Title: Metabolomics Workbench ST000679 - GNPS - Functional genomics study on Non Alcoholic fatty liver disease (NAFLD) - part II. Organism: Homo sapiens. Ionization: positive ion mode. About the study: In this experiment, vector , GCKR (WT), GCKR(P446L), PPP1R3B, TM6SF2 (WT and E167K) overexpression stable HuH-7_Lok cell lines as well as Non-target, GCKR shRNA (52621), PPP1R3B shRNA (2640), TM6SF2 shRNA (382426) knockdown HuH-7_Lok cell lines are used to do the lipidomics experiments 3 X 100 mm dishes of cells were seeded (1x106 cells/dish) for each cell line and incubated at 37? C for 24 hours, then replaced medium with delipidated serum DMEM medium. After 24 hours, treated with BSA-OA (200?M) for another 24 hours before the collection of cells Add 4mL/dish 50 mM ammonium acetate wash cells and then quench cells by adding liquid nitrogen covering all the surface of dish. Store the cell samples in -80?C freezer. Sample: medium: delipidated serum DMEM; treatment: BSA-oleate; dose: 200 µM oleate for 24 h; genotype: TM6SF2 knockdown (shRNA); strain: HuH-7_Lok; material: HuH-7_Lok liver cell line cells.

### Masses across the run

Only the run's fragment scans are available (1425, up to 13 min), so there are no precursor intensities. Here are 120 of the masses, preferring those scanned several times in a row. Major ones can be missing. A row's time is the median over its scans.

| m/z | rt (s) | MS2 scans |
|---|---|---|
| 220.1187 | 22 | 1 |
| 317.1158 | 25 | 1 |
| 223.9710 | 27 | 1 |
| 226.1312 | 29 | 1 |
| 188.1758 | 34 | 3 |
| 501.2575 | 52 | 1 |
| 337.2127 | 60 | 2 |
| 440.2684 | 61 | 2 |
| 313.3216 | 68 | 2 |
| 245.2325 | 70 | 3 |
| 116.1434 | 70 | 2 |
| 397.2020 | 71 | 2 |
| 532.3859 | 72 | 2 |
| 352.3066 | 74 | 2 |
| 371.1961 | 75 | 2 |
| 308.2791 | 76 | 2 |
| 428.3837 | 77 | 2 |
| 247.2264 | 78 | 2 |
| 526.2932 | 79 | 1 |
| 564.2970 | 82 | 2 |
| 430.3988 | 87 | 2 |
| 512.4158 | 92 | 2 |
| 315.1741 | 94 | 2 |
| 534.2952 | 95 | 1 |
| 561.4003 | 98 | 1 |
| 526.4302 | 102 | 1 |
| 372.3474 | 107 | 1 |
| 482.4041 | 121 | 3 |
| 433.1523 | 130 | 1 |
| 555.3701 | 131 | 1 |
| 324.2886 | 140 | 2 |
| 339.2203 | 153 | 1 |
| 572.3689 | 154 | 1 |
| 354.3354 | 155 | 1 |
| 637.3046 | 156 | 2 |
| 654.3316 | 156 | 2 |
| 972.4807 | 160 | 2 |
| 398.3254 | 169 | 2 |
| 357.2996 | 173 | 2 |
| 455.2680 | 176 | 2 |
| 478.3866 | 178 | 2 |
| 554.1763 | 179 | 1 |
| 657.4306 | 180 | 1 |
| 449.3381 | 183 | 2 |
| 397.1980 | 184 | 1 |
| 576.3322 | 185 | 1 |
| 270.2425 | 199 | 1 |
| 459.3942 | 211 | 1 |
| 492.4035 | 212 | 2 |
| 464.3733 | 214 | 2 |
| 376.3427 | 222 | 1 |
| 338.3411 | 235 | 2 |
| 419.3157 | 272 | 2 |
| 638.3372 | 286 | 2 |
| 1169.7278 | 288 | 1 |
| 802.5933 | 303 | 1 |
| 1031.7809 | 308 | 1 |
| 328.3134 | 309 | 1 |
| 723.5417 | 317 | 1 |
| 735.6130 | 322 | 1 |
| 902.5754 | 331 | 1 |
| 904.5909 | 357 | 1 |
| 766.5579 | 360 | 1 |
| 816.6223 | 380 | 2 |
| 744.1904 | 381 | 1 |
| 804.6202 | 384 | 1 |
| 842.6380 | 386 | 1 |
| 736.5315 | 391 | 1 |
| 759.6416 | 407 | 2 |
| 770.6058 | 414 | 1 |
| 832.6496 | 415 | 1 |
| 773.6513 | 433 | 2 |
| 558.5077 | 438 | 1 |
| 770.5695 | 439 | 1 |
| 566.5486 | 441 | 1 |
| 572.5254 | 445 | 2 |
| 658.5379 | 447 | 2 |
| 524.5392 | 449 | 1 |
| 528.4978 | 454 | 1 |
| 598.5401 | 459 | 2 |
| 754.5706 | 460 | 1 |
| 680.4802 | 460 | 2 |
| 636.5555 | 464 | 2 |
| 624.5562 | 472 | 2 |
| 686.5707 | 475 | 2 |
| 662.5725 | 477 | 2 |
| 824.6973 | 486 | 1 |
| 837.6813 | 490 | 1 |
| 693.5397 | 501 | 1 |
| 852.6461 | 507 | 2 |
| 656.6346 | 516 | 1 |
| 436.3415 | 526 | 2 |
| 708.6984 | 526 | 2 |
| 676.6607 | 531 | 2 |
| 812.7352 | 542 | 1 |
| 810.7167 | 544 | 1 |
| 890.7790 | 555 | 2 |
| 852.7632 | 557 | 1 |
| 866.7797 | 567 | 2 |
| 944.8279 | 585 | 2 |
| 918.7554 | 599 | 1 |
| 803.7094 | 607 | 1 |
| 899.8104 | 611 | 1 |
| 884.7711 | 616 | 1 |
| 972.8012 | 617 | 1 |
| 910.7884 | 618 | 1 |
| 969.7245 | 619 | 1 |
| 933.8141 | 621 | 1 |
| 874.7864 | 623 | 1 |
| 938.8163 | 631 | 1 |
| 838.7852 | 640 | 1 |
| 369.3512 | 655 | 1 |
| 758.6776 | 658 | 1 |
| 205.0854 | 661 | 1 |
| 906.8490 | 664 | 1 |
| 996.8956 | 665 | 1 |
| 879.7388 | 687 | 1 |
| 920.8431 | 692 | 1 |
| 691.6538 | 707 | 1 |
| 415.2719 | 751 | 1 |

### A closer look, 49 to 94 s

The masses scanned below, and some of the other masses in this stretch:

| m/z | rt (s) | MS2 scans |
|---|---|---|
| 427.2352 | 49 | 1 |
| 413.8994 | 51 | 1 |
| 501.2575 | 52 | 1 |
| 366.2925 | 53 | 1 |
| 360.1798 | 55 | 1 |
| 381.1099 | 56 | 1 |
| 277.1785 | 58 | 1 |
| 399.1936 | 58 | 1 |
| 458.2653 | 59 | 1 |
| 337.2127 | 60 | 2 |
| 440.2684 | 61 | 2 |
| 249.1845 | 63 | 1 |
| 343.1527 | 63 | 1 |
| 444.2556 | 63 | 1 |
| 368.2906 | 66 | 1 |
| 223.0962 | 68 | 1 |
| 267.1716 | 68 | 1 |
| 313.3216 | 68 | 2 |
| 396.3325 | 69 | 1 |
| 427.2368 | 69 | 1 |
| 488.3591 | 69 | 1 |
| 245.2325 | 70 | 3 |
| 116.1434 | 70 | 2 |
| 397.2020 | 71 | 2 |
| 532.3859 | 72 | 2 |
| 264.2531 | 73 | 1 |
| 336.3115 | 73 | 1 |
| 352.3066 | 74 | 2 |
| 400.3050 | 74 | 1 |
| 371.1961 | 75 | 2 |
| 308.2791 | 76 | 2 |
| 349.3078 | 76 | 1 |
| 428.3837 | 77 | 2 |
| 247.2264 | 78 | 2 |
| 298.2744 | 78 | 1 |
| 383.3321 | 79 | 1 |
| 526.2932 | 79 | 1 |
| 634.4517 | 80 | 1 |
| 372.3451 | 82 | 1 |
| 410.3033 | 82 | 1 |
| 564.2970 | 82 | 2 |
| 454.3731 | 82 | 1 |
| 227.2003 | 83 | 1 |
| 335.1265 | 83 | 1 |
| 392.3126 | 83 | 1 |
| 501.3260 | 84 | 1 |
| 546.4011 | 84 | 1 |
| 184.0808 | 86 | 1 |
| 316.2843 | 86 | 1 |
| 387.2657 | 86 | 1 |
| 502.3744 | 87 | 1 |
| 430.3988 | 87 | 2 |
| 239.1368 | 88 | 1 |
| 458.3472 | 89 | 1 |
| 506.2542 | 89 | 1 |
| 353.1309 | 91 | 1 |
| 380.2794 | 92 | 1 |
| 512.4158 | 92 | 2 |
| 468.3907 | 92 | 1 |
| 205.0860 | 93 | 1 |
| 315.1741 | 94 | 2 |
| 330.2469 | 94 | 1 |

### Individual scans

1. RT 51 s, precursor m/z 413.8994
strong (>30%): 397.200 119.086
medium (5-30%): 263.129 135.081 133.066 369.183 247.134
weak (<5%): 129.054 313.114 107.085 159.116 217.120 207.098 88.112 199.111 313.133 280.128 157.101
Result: Small ions: 135.081 C9H11O+, 119.086 C9H11+.

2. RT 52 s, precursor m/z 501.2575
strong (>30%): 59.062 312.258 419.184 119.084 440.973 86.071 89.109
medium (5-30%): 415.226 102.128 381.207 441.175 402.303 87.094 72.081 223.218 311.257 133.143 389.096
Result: Small ions: 102.128 C6H16N+, 72.081 C4H10N+.

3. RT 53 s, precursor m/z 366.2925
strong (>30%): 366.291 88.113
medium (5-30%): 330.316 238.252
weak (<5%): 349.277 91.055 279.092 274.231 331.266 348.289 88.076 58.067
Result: Mass differences fit HCl to 330.316. Small ions: 91.055 C7H7+, 88.113 C5H14N+.

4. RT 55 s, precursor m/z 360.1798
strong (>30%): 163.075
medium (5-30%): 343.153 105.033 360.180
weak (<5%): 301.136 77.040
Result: [M+NH4]+ of C20H22O5; a weak lead is Di(propylene glycol) dibenzoate, CC(COCC(C)OC(=O)c1ccccc1)OC(=O)c1ccccc1 or something close to it.
Fragment ions: 105.033: C7H5O+; 163.075: C10H11O2+; 343.153: C20H23O5+ loss of NH3; 360.180: precursor
Candidates for C20H22O5 [M+NH4]+, with the chance of each: Di(propylene glycol) dibenzoate, CC(COCC(C)OC(=O)c1ccccc1)OC(=O)c1ccccc1, p=0.40; 3-(3-benzoyloxypropoxy)propyl benzoate, O=C(OCCCOCCCOC(=O)c1ccccc1)c1ccccc1, p=0.08; 2-(2-benzoyloxypropoxy)propyl benzoate, CC(COC(=O)c1ccccc1)OCC(C)OC(=O)c1ccccc1, p=0.04; 2-(1-benzoyloxypropan-2-yloxy)propyl benzoate, CC(COC(=O)c1ccccc1)OC(C)COC(=O)c1ccccc1, p=0.03; something else, p=0.45

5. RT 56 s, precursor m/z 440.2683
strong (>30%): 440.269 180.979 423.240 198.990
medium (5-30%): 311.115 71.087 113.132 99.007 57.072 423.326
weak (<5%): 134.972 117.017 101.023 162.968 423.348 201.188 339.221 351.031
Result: [M+NH4]+ of C20H38O7S, probably Docusate, CCCCC(CC)COC(=O)CC(C(=O)OCC(CC)CCCC)S(=O)(=O)O.
Fragment ions: 99.007: C4H3O3+; 113.132: C8H17+ (piece *CC(CC)CCCC); 180.979: C4H5O6S+; 198.990: C4H7O7S+; 311.115: C12H23O7S+; 423.240: C20H39O7S+ loss of NH3; 440.269: precursor
Candidates for C20H38O7S [M+NH4]+, with the chance of each: Docusate, CCCCC(CC)COC(=O)CC(C(=O)OCC(CC)CCCC)S(=O)(=O)O, p=0.77; 1,4-dioctoxy-1,4-dioxobutane-2-sulfonic acid, CCCCCCCCOC(=O)CC(C(=O)OCCCCCCCC)S(=O)(=O)O, p=0.04; something else, p=0.19

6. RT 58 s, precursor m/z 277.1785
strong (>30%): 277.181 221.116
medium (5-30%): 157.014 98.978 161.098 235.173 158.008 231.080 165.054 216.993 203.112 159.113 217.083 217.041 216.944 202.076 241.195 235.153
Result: Ion formula probably C17H25O3+. A better scan would help confirm this.

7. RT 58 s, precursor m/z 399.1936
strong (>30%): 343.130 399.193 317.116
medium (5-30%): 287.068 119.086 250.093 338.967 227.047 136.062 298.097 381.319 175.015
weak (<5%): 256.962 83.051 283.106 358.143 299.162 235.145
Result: Mass differences fit C4H8 to 343.130. Small ions: 119.086 C9H11+.

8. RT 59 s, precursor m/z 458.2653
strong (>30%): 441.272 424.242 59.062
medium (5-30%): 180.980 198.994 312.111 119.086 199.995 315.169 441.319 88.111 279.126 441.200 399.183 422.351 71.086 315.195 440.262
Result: Small ions: 119.086 C9H11+, 71.086 C5H11+.

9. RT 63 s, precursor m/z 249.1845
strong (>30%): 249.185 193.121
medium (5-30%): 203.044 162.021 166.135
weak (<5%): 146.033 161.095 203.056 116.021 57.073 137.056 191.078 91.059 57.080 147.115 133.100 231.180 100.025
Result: Ion formula probably C16H25O2+.
Fragment ions: 193.121: C12H17O2+ loss of C4H8; 249.185: precursor
Candidates for C16H24O2 [M+H]+, with the chance of each: 3',5'-Bis(tert-butyl)-4'-hydroxyacetophenone, CC(=O)c1cc(C(C)(C)C)c(O)c(C(C)(C)C)c1, p=0.08; 4-tert-butyl-3-methoxy-2-(3-methylbut-2-enyl)phenol, COc1c(C(C)(C)C)ccc(O)c1CC=C(C)C, p=0.06; something else, p=0.86

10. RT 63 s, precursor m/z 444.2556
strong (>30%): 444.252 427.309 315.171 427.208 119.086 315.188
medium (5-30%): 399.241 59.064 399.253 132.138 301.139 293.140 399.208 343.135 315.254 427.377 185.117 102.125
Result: Small ions: 132.138 C7H18NO+, 119.086 C9H11+.

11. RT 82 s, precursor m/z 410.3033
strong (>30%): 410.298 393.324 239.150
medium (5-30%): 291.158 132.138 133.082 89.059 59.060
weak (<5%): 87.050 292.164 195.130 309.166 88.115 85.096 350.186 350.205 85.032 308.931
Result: Small ions: 132.138 C7H18NO+, 89.059 C4H9O2+, 59.060 C2H7N2+.

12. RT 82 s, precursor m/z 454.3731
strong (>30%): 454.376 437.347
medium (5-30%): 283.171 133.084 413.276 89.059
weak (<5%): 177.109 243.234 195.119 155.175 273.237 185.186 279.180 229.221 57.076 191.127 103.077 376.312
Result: Mass differences fit NH3 to 437.347. Small ions: 89.059 C4H9O2+.

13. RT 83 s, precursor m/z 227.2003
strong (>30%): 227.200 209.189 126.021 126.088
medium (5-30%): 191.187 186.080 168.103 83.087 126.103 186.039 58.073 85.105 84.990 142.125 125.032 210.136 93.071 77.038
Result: Ion C14H27O2+, likely [M+H]+ of C14H26O2; structure open.

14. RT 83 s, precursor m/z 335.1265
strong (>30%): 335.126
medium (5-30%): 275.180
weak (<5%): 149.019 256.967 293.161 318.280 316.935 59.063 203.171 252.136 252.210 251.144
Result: Composition C19H20NaO4+; not identified further. Another ion of the same compound would help confirm this.

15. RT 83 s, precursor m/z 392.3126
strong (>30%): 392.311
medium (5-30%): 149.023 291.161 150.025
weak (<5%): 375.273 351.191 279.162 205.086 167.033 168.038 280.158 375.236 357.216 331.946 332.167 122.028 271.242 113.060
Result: Composition C22H43NNaO3+; not identified further. Another ion of the same compound would help confirm this.

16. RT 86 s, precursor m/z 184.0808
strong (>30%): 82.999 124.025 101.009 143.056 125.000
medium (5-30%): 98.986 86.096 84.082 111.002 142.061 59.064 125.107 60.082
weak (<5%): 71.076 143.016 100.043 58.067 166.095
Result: Small ions: 142.061 C5H8N3O2+, 60.082 C3H10N+.

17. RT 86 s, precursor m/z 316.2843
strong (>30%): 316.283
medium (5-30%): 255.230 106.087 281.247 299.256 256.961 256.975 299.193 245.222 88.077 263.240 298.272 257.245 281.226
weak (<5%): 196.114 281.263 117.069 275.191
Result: Composition C18H38NO3+; not identified further.

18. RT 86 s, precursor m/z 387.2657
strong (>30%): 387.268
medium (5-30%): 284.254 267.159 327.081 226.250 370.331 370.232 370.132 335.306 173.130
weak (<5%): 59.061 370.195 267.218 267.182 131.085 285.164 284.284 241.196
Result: Small ions: 131.085 C10H11+, 59.061 C2H7N2+.

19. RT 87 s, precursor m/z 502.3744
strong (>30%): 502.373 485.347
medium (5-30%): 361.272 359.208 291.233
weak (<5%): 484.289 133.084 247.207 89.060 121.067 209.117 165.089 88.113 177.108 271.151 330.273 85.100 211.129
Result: [M+NH4]+ of C27H48O7; a weak lead is CCCCCCCCCc1ccc(OCCOCCOCCOCCOCCOCCO)cc1 or something close to it. A better scan would help confirm this.
Fragment ions: 209.117: C12H17O3+; 359.208: C18H31O7+; 485.347: C27H49O7+ loss of NH3; 502.373: precursor
Candidates for C27H48O7 [M+NH4]+, with the chance of each: CCCCCCCCCc1ccc(OCCOCCOCCOCCOCCOCCO)cc1, p=0.30; CCCCCCC(C)(C)c1ccc(OCCOCCOCCOCCOCCOCCO)cc1, p=0.04; CCC(C)CCC(CC)c1ccc(OCCOCCOCCOCCOCCOCCO)cc1, p=0.04; CCCCCC(C)(CC)c1ccc(OCCOCCOCCOCCOCCOCCO)cc1, p=0.03; something else, p=0.59

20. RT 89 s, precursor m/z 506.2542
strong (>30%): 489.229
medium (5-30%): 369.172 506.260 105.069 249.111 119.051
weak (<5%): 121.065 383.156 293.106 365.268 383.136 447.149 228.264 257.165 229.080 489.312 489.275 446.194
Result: Ion formula probably C30H36NO6+.
Fragment ions: 105.069: C8H9+; 121.065: C8H9O+; 249.111: C14H17O4+; 369.172: C25H23NO2+•; 489.229: C30H33O6+ loss of NH3

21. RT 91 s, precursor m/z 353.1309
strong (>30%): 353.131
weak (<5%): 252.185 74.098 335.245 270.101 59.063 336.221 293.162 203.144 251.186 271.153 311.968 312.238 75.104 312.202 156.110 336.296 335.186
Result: Ion formula probably C23H22KO+. Another ion of the same compound would help confirm this.

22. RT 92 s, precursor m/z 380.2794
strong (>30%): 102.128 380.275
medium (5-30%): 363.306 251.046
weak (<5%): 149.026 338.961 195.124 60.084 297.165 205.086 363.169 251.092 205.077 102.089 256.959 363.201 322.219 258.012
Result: Small ions: 102.128 C6H16N+. Ranked ion formulas (unconfirmed): C22H38NO4+, score 0.17.

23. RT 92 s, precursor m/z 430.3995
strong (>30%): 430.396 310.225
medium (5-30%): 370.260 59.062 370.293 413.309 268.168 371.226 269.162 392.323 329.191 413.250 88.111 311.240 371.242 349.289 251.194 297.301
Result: Unknown.

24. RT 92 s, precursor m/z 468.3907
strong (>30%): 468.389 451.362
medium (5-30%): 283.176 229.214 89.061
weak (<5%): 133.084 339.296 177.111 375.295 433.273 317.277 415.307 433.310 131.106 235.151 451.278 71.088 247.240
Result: Ion C24H54NO7+, likely [M+NH4]+ of C24H50O7; structure open. A better scan would help confirm this.
Fragment ions: 283.176: C12H27O7+; 451.362: C24H51O7+ loss of NH3; 468.389: precursor
Candidates for C24H50O7 [M+NH4]+, with the chance of each: Hexaethylene glycol monododecyl ether, CCCCCCCCCCCCOCCOCCOCCOCCOCCOCCO, p=0.36; CCCCCCCCCCC(C)OCCOCCOCCOCCOCCOCCO (in silico), p=0.03; CCCCCCCC(CCCC)OCCOCCOCCOCCOCCOCCO, p=0.03; something else, p=0.58

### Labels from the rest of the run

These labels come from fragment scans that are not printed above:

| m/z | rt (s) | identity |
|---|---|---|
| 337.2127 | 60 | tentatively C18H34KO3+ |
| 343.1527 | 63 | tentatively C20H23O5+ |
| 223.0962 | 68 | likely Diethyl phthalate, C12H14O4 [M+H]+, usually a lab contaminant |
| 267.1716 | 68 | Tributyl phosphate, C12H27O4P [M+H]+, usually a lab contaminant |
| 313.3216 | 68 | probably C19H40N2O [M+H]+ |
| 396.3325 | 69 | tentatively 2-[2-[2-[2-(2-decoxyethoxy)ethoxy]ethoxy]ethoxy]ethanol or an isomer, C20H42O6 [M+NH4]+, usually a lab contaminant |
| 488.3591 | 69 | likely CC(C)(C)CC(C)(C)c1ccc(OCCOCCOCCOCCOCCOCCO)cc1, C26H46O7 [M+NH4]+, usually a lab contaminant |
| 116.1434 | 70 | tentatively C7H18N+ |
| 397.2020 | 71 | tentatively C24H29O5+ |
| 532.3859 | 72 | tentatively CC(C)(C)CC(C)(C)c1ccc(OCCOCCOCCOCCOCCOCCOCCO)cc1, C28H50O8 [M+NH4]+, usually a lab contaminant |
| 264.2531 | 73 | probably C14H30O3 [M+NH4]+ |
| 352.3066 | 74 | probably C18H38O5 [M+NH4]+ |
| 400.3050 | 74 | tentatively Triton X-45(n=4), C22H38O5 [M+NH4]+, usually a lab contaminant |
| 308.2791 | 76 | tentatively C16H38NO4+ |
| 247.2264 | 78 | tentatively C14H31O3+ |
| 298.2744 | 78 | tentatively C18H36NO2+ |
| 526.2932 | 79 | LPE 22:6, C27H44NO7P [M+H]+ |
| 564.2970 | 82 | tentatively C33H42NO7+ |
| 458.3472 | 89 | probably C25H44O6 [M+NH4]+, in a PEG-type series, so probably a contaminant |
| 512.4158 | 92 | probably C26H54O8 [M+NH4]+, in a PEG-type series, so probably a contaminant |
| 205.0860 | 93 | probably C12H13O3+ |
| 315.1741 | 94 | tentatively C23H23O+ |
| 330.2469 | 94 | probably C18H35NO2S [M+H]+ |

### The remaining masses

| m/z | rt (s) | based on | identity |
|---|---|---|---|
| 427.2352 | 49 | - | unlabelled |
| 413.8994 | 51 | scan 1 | unlabelled |
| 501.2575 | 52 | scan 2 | unlabelled |
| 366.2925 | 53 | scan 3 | unlabelled |
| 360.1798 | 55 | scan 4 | tentatively Di(propylene glycol) dibenzoate or an isomer, C20H22O5 [M+NH4]+, usually a lab contaminant |
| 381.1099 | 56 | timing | probably [M+K]+ of the molecule that gives 360.1798 (tentatively Di(propylene glycol) dibenzoate or an isomer), usually a lab contaminant |
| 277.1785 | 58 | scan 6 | tentatively C17H25O3+ |
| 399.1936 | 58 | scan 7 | unlabelled |
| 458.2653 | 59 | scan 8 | unlabelled |
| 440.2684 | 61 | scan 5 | likely Docusate, C20H38O7S [M+NH4]+, usually a lab contaminant |
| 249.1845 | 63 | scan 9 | tentatively C16H25O2+ |
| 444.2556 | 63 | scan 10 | unlabelled |
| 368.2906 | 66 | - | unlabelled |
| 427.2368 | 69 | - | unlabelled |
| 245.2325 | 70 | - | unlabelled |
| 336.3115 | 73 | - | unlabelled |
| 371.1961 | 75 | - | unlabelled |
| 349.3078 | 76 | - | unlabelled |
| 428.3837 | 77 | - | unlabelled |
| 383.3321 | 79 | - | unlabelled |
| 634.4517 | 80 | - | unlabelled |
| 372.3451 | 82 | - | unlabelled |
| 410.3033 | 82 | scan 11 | unlabelled |
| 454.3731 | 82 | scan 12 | unlabelled |
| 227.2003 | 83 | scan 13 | probably C14H26O2 [M+H]+ |
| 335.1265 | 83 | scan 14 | probably C19H20NaO4+ |
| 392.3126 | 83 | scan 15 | probably C22H43NNaO3+ |
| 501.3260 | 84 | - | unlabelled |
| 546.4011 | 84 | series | probably an ethoxylated polymer, one of a series 44.026 Da apart in neutral mass |
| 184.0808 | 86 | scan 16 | unlabelled |
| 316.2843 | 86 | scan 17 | probably C18H38NO3+ |
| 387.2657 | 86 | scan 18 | unlabelled |
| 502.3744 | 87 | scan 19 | tentatively CCCCCCCCCc1ccc(OCCOCCOCCOCCOCCOCCO)cc1 or an isomer, C27H48O7 [M+NH4]+, usually a lab contaminant |
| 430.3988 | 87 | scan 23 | unlabelled |
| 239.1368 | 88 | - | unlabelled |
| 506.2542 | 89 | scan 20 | tentatively C30H36NO6+ |
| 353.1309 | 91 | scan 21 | tentatively C23H22KO+ |
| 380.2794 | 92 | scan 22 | unlabelled |
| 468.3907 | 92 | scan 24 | probably C24H50O7 [M+NH4]+, in a PEG-type series, so probably a contaminant |

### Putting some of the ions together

- At 55 s, 2 masses probably come from one molecule, tentatively Di(propylene glycol) dibenzoate or an isomer (C20H22O5), usually a lab contaminant: 360.1798 [M+NH4]+ and 381.1099 [M+K]+.